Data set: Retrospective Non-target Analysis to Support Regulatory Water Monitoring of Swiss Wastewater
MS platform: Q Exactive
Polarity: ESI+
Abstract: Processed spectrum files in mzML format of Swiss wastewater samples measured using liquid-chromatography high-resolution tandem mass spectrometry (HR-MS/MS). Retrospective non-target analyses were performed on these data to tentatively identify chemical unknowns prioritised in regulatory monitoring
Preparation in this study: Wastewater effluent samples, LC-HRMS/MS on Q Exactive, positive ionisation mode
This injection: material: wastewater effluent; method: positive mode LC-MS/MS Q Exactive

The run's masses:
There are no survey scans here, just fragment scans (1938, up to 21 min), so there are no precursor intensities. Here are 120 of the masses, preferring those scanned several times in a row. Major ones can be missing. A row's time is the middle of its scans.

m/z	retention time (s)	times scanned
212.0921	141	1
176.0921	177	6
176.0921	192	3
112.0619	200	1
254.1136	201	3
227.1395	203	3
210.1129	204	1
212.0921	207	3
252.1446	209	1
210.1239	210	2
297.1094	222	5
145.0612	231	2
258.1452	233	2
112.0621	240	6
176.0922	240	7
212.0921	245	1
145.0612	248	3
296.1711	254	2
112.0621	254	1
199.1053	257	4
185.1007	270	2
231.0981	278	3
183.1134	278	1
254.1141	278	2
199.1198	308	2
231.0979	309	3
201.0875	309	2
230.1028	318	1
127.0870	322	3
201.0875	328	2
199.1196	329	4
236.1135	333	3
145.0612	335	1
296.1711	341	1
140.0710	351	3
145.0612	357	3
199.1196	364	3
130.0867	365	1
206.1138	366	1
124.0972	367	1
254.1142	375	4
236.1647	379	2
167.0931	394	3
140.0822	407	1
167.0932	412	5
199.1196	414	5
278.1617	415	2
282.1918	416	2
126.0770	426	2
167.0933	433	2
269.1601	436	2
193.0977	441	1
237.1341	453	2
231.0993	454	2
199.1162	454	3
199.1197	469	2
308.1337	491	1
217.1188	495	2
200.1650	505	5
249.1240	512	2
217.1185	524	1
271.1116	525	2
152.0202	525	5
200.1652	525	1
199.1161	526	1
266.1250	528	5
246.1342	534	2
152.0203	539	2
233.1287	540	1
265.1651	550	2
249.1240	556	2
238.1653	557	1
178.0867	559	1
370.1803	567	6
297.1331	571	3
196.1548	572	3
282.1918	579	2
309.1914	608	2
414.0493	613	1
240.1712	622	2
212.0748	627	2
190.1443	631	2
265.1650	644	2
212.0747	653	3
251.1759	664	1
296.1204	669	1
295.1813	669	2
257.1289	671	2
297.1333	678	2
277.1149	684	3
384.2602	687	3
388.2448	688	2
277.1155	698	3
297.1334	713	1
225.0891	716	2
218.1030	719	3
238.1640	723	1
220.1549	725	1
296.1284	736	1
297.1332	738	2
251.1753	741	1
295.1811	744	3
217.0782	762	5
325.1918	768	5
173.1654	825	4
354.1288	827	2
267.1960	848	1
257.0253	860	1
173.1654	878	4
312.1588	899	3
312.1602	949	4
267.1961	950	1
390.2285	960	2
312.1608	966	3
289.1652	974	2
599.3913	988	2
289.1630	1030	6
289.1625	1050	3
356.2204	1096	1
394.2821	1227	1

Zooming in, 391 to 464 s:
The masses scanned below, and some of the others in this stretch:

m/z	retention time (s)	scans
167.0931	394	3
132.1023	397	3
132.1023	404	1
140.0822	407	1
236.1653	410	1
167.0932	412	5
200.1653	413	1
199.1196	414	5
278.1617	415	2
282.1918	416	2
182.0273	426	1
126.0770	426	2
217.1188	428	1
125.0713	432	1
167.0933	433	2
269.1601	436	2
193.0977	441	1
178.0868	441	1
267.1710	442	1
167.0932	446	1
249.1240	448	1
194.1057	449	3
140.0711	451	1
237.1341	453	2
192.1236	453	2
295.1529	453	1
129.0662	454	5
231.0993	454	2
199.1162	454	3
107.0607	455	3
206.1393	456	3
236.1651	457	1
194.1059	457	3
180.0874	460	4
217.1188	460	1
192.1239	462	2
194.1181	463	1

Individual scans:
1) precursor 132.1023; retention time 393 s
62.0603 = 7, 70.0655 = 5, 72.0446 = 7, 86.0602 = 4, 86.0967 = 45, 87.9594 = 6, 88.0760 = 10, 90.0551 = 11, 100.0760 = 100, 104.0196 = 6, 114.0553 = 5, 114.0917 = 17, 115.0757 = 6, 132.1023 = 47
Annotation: C6H14NO2+; most likely C6H13NO2 as [M+H]+. No structure assigned. Estimated probability 0.99.
Ranked candidates for C6H13NO2 [M+H]+:
  Leucine, CC(C)CC(N)C(=O)O 0.13
  NAE 4:0, CCCC(=O)NCCO 0.05
  N-(2-hydroxyethyl)-2-methylpropanamide, CC(C)C(=O)NCCO 0.03
  not listed 0.79
Fragment ions:
  62.0603 C2H8NO+ loss of C4H6O
  70.0655 C4H8N+ loss of C2H6O2
  72.0446 C3H6NO+ loss of C3H8O
  86.0602 C4H8NO+ loss of C2H6O
  86.0967 C5H12N+ loss of CH2O2
  88.0760 C4H10NO+ loss of C2H4O
  90.0551 C3H8NO2+ loss of C3H6
  100.0760 C5H10NO+ loss of CH4O
  114.0917 C6H12NO+ loss of H2O
  115.0757 C6H11O2+ loss of NH3
  132.1023 C6H14NO2+ precursor

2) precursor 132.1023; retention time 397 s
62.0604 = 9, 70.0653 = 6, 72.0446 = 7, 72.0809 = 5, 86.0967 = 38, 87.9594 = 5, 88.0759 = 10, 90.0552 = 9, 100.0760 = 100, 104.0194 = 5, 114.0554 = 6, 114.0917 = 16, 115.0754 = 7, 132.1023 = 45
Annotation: C6H14NO2+; most likely C6H13NO2 as [M+H]+. No structure assigned. Estimated probability 0.99.
Ranked candidates for C6H13NO2 [M+H]+:
  Leucine, CC(C)CC(N)C(=O)O 0.13
  NAE 4:0, CCCC(=O)NCCO 0.05
  N-(2-hydroxyethyl)-2-methylpropanamide, CC(C)C(=O)NCCO 0.03
  not listed 0.79
Fragment ions:
  62.0604 C2H8NO+ loss of C4H6O
  70.0653 C4H8N+ loss of C2H6O2
  72.0446 C3H6NO+ loss of C3H8O
  72.0809 C4H10N+ loss of C2H4O2
  86.0967 C5H12N+ loss of CH2O2
  88.0759 C4H10NO+ loss of C2H4O
  90.0552 C3H8NO2+ loss of C3H6
  100.0760 C5H10NO+ loss of CH4O
  114.0917 C6H12NO+ loss of H2O
  115.0754 C6H11O2+ loss of NH3
  132.1023 C6H14NO2+ precursor

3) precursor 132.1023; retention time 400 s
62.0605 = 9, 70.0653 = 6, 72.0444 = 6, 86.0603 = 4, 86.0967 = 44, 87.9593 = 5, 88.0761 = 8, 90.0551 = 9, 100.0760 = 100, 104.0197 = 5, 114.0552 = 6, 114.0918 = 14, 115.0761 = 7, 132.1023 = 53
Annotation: C6H14NO2+; most likely C6H13NO2 as [M+H]+. No structure assigned. Estimated probability 0.99.
Ranked candidates for C6H13NO2 [M+H]+:
  Leucine, CC(C)CC(N)C(=O)O 0.13
  NAE 4:0, CCCC(=O)NCCO 0.05
  N-(2-hydroxyethyl)-2-methylpropanamide, CC(C)C(=O)NCCO 0.03
  not listed 0.79
Fragment ions:
  62.0605 C2H8NO+ loss of C4H6O
  70.0653 C4H8N+ loss of C2H6O2
  72.0444 C3H6NO+ loss of C3H8O
  86.0967 C5H12N+ loss of CH2O2
  88.0761 C4H10NO+ loss of C2H4O
  90.0551 C3H8NO2+ loss of C3H6
  100.0760 C5H10NO+ loss of CH4O
  114.0918 C6H12NO+ loss of H2O
  115.0761 C6H11O2+ loss of NH3
  132.1023 C6H14NO2+ precursor

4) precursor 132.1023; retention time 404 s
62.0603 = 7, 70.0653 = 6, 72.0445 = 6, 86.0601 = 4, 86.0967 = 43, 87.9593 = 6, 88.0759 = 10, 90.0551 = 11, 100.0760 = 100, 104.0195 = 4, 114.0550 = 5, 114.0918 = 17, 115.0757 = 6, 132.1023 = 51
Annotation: C6H14NO2+; most likely C6H13NO2 as [M+H]+. No structure assigned. Estimated probability 0.99.
Ranked candidates for C6H13NO2 [M+H]+:
  Leucine, CC(C)CC(N)C(=O)O 0.13
  NAE 4:0, CCCC(=O)NCCO 0.05
  N-(2-hydroxyethyl)-2-methylpropanamide, CC(C)C(=O)NCCO 0.03
  not listed 0.79
Fragment ions:
  62.0603 C2H8NO+ loss of C4H6O
  70.0653 C4H8N+ loss of C2H6O2
  72.0445 C3H6NO+ loss of C3H8O
  86.0601 C4H8NO+ loss of C2H6O
  86.0967 C5H12N+ loss of CH2O2
  88.0759 C4H10NO+ loss of C2H4O
  90.0551 C3H8NO2+ loss of C3H6
  100.0760 C5H10NO+ loss of CH4O
  114.0918 C6H12NO+ loss of H2O
  115.0757 C6H11O2+ loss of NH3
  132.1023 C6H14NO2+ precursor

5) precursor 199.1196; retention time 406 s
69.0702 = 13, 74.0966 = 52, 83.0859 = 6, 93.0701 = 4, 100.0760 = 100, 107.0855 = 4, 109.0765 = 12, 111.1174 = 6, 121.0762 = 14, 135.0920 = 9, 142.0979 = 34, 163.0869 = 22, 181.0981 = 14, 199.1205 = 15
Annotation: C8H15N4O2+; most likely C8H14N4O2 as [M+H]+. No structure assigned. Estimated probability 0.95.
Ranked candidates for C8H14N4O2 [M+H]+:
  Mebicar, CN1C(=O)N(C)C2C1N(C)C(=O)N2C 0.06
  CCN(CC)C(=O)Nc1nonc1C (in silico) 0.04
  not listed 0.90
Fragment ions:
  69.0702 C5H9+ loss of C3H6N4O2
  74.0966 C4H12N+ loss of C4H3N3O2
  83.0859 C6H11+ loss of C2H4N4O2
  100.0760 C5H10NO+ loss of C3H5N3O
  109.0765 C6H9N2+ loss of C2H6N2O2
  121.0762 C7H9N2+ loss of CH6N2O2
  142.0979 C6H12N3O+ loss of C2H3NO
  199.1205 C8H15N4O2+ precursor

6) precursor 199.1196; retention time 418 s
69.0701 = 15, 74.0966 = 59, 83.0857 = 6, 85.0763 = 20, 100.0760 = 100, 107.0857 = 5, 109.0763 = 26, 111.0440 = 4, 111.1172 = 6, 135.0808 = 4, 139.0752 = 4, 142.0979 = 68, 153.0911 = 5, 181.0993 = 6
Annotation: C8H15N4O2+; most likely C8H14N4O2 as [M+H]+. No structure assigned. Estimated probability 0.92.
Fragment ions:
  69.0701 C5H9+ loss of C3H6N4O2
  74.0966 C4H12N+ loss of C4H3N3O2
  83.0857 C6H11+ loss of C2H4N4O2
  85.0763 C4H9N2+ loss of C4H6N2O2
  100.0760 C5H10NO+ loss of C3H5N3O
  109.0763 C6H9N2+ loss of C2H6N2O2
  111.0440 C6H7O2+ loss of C2H8N4
  142.0979 C6H12N3O+ loss of C2H3NO

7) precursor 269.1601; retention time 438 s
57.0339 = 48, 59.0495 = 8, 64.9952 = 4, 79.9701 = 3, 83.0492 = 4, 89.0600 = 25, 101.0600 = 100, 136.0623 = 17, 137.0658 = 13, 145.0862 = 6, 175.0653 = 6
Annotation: C11H25O7+; most likely C11H24O7 as [M+H]+. No structure assigned. Estimated probability 0.97.
Ranked candidates for C11H24O7 [M+H]+:
  1,3-bis[2-(2-hydroxyethoxy)ethoxy]propan-2-ol, OCCOCCOCC(O)COCCOCCO 0.21
  2-[2-[2,3-bis(2-hydroxyethoxy)propoxy]ethoxy]ethanol, OCCOCCOCC(COCCO)OCCO 0.09
  2-[2-[1,3-bis(2-hydroxyethoxy)propan-2-yloxy]ethoxy]ethanol, OCCOCCOC(COCCO)COCCO 0.07
  OCCOCCOCC(CO)OCCOCCO (in silico) 0.03
  not listed 0.60
Fragment ions:
  57.0339 C3H5O+
  59.0495 C3H7O+
  89.0600 C4H9O2+ loss of C7H16O5
  101.0600 C5H9O2+
  145.0862 C7H13O3+

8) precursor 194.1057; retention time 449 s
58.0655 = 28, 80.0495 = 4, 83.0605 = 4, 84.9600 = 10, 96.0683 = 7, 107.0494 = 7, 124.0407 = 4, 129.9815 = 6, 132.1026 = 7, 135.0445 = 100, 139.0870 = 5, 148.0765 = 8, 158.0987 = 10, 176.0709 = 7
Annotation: Small ions: 139.0870 C7H11N2O+, 58.0655 C3H8N+. Formula: undetermined. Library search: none.

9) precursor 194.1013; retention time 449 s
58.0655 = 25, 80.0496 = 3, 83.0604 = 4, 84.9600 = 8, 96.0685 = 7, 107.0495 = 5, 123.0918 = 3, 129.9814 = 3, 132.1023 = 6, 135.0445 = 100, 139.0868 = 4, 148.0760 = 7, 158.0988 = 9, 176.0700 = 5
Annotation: Small ions: 132.1023 C6H14NO2+, 58.0655 C3H8N+. Formula: undetermined. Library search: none.

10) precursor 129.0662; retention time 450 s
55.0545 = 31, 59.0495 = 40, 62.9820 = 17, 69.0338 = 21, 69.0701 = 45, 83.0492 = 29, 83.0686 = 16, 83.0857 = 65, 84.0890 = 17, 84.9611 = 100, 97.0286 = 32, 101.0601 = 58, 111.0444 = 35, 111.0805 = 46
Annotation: The ion is C5H9N2O2+.

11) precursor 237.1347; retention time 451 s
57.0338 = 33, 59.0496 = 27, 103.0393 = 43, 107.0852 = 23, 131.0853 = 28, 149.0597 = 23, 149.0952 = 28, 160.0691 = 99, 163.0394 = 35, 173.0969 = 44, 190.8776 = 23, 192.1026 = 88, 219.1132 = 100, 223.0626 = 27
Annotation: Tentative composition C10H21O6+. This scan alone may not settle the call.

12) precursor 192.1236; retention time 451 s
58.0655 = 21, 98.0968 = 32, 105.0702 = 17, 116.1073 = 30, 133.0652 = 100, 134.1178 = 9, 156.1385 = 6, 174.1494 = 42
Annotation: Tentative composition C8H18NO4+. This spectrum alone may not be enough to confirm it.

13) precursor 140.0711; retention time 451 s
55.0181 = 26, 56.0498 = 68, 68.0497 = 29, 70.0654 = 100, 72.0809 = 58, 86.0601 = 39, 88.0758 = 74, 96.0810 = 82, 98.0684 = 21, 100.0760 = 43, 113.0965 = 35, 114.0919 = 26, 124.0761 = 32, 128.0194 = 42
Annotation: The ion is C7H10NO2+. Estimated probability 0.99.
Fragment ions:
  55.0181 C3H3O+ loss of C4H7NO
  56.0498 C3H6N+ loss of C4H4O2
  68.0497 C4H6N+ loss of C3H4O2
  70.0654 C4H8N+ loss of C3H2O2
  86.0601 C4H8NO+ loss of C3H2O
  96.0810 C6H10N+ loss of CO2

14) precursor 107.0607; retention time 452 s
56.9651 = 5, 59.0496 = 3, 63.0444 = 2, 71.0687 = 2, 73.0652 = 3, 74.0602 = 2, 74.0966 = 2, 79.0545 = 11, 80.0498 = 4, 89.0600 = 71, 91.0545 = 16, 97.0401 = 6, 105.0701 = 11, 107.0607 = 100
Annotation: Tentative composition C6H7N2+. This spectrum alone may not be enough to confirm it.

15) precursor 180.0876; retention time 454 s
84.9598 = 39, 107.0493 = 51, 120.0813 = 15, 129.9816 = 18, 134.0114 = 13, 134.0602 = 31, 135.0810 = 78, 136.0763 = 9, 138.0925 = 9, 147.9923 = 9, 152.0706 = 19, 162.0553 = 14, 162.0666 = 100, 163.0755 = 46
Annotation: Small ions: 152.0706 C8H10NO2+, 134.0602 C8H8NO+, 107.0493 C7H7O+. Formula: undetermined. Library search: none.

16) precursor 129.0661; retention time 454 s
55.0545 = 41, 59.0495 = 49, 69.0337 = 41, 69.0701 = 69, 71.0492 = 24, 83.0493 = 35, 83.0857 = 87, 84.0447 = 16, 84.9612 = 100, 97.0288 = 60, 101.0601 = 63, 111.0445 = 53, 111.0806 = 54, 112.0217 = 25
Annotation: The ion is C5H9N2O2+.

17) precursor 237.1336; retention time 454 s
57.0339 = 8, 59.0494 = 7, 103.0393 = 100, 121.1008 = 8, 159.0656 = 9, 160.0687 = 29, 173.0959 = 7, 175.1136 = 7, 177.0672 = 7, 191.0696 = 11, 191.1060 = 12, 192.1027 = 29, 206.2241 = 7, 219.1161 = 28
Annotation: Small ions: 103.0393 C4H7O3+, 59.0494 C3H7O+, 57.0339 C3H5O+. Formula candidates: C10H21O6+ 0.11. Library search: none.

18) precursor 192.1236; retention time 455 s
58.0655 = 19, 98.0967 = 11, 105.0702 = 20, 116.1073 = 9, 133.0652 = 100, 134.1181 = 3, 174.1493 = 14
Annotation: Tentative composition C8H18NO4+. This spectrum alone may not be enough to confirm it.

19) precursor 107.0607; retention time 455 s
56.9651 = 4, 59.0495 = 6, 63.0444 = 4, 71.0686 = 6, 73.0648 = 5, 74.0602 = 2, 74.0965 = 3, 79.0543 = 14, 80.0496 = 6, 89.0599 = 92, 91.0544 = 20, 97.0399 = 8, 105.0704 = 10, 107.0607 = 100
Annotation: Small ions: 80.0496 C5H6N+, 79.0543 C6H7+. Formula: undetermined. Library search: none.

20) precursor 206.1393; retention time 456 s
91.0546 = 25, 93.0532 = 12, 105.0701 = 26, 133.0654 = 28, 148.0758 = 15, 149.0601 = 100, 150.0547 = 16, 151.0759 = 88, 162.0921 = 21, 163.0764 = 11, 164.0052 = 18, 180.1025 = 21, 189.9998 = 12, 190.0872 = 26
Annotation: Formula: undetermined. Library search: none.

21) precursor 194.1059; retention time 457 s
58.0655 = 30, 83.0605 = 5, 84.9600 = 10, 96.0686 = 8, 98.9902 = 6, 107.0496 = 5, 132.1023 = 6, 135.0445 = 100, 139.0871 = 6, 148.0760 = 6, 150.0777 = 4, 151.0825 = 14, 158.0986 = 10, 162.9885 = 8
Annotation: Small ions: 139.0871 C7H11N2O+, 58.0655 C3H8N+. Formula: undetermined. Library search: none.

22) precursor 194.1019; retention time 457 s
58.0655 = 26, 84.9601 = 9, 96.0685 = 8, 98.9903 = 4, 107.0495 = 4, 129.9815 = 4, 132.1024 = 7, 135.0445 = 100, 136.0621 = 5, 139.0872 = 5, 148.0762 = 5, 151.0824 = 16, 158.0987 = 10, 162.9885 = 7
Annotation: Small ions: 136.0621 C5H6N5+, 132.1024 C6H14NO2+, 58.0655 C3H8N+. Formula: undetermined. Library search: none.

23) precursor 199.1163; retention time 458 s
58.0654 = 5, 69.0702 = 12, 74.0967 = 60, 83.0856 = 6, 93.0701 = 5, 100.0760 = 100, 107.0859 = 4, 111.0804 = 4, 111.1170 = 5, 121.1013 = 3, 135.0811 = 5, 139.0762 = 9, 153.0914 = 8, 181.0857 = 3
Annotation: Small ions: 111.1170 C8H15+, 100.0760 C5H10NO+, 83.0856 C6H11+, 74.0967 C4H12N+, 69.0702 C5H9+. Formula: undetermined. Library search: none.

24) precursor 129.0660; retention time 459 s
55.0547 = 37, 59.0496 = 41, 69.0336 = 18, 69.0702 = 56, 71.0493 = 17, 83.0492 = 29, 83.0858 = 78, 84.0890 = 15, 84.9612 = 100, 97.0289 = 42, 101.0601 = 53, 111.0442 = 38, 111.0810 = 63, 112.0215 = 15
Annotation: The ion is C5H9N2O2+.

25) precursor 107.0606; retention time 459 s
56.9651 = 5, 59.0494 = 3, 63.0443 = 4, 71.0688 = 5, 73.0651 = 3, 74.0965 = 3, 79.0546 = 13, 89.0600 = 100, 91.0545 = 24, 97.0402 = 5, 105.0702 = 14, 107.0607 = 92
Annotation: Small ions: 79.0546 C6H7+. Formula: undetermined. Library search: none.

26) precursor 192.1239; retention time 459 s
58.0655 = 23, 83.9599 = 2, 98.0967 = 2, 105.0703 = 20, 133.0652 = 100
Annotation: Tentative composition C8H18NO4+. This spectrum alone may not be enough to confirm it.

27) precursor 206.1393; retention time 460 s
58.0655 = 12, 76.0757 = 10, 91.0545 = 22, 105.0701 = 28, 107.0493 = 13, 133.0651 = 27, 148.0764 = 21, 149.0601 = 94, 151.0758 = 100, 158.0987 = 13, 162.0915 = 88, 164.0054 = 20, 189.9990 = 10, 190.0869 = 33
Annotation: Small ions: 76.0757 C3H10NO+, 58.0655 C3H8N+. Formula: undetermined. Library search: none.

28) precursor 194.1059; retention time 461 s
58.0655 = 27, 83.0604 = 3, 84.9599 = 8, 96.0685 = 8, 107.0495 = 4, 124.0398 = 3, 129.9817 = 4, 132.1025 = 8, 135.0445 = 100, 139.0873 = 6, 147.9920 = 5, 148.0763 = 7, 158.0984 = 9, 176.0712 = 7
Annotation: Small ions: 139.0873 C7H11N2O+, 58.0655 C3H8N+. Formula: undetermined. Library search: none.

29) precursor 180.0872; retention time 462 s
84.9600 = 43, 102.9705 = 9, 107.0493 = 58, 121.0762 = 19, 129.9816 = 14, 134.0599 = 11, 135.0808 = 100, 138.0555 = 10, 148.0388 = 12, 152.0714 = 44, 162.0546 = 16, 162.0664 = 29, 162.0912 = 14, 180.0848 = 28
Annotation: Formula: undetermined. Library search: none.

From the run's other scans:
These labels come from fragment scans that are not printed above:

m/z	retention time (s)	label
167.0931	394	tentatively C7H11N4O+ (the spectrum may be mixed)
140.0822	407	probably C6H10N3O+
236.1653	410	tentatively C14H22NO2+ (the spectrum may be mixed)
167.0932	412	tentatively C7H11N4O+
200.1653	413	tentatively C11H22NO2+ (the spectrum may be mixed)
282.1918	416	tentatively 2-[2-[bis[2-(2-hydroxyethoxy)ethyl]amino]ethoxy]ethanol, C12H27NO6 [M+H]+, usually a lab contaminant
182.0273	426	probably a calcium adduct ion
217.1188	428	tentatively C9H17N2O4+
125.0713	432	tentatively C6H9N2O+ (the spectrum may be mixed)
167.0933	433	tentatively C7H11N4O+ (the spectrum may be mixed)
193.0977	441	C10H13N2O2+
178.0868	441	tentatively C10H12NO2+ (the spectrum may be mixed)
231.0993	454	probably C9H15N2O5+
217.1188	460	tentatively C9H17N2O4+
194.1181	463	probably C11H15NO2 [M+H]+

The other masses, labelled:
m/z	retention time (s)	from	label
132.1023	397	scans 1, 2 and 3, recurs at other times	probably C6H13NO2 [M+H]+ (perhaps background, or a peak's tail)
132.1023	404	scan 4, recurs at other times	probably C6H13NO2 [M+H]+ (perhaps background, or a peak's tail)
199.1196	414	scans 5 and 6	probably C8H14N4O2 [M+H]+
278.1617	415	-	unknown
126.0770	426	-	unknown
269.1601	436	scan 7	probably C11H24O7 [M+H]+
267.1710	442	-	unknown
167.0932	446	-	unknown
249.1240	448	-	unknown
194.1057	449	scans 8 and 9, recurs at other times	unknown (perhaps background, or a peak's tail)
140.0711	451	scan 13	C7H10NO2+
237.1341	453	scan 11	tentatively C10H21O6+
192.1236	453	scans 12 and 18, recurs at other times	tentatively C8H18NO4+ (perhaps background, or a peak's tail)
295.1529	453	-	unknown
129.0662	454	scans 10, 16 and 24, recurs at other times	probably C5H9N2O2+ (perhaps background, or a peak's tail)
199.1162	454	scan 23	unknown
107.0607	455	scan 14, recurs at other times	tentatively C6H7N2+ (perhaps background, or a peak's tail)
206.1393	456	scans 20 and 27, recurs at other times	unknown (perhaps background, or a peak's tail)
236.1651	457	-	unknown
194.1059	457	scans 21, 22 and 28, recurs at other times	unknown (perhaps background, or a peak's tail)
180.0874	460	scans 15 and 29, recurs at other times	unknown (perhaps background, or a peak's tail)
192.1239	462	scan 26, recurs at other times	tentatively C8H18NO4+ (perhaps background, or a peak's tail)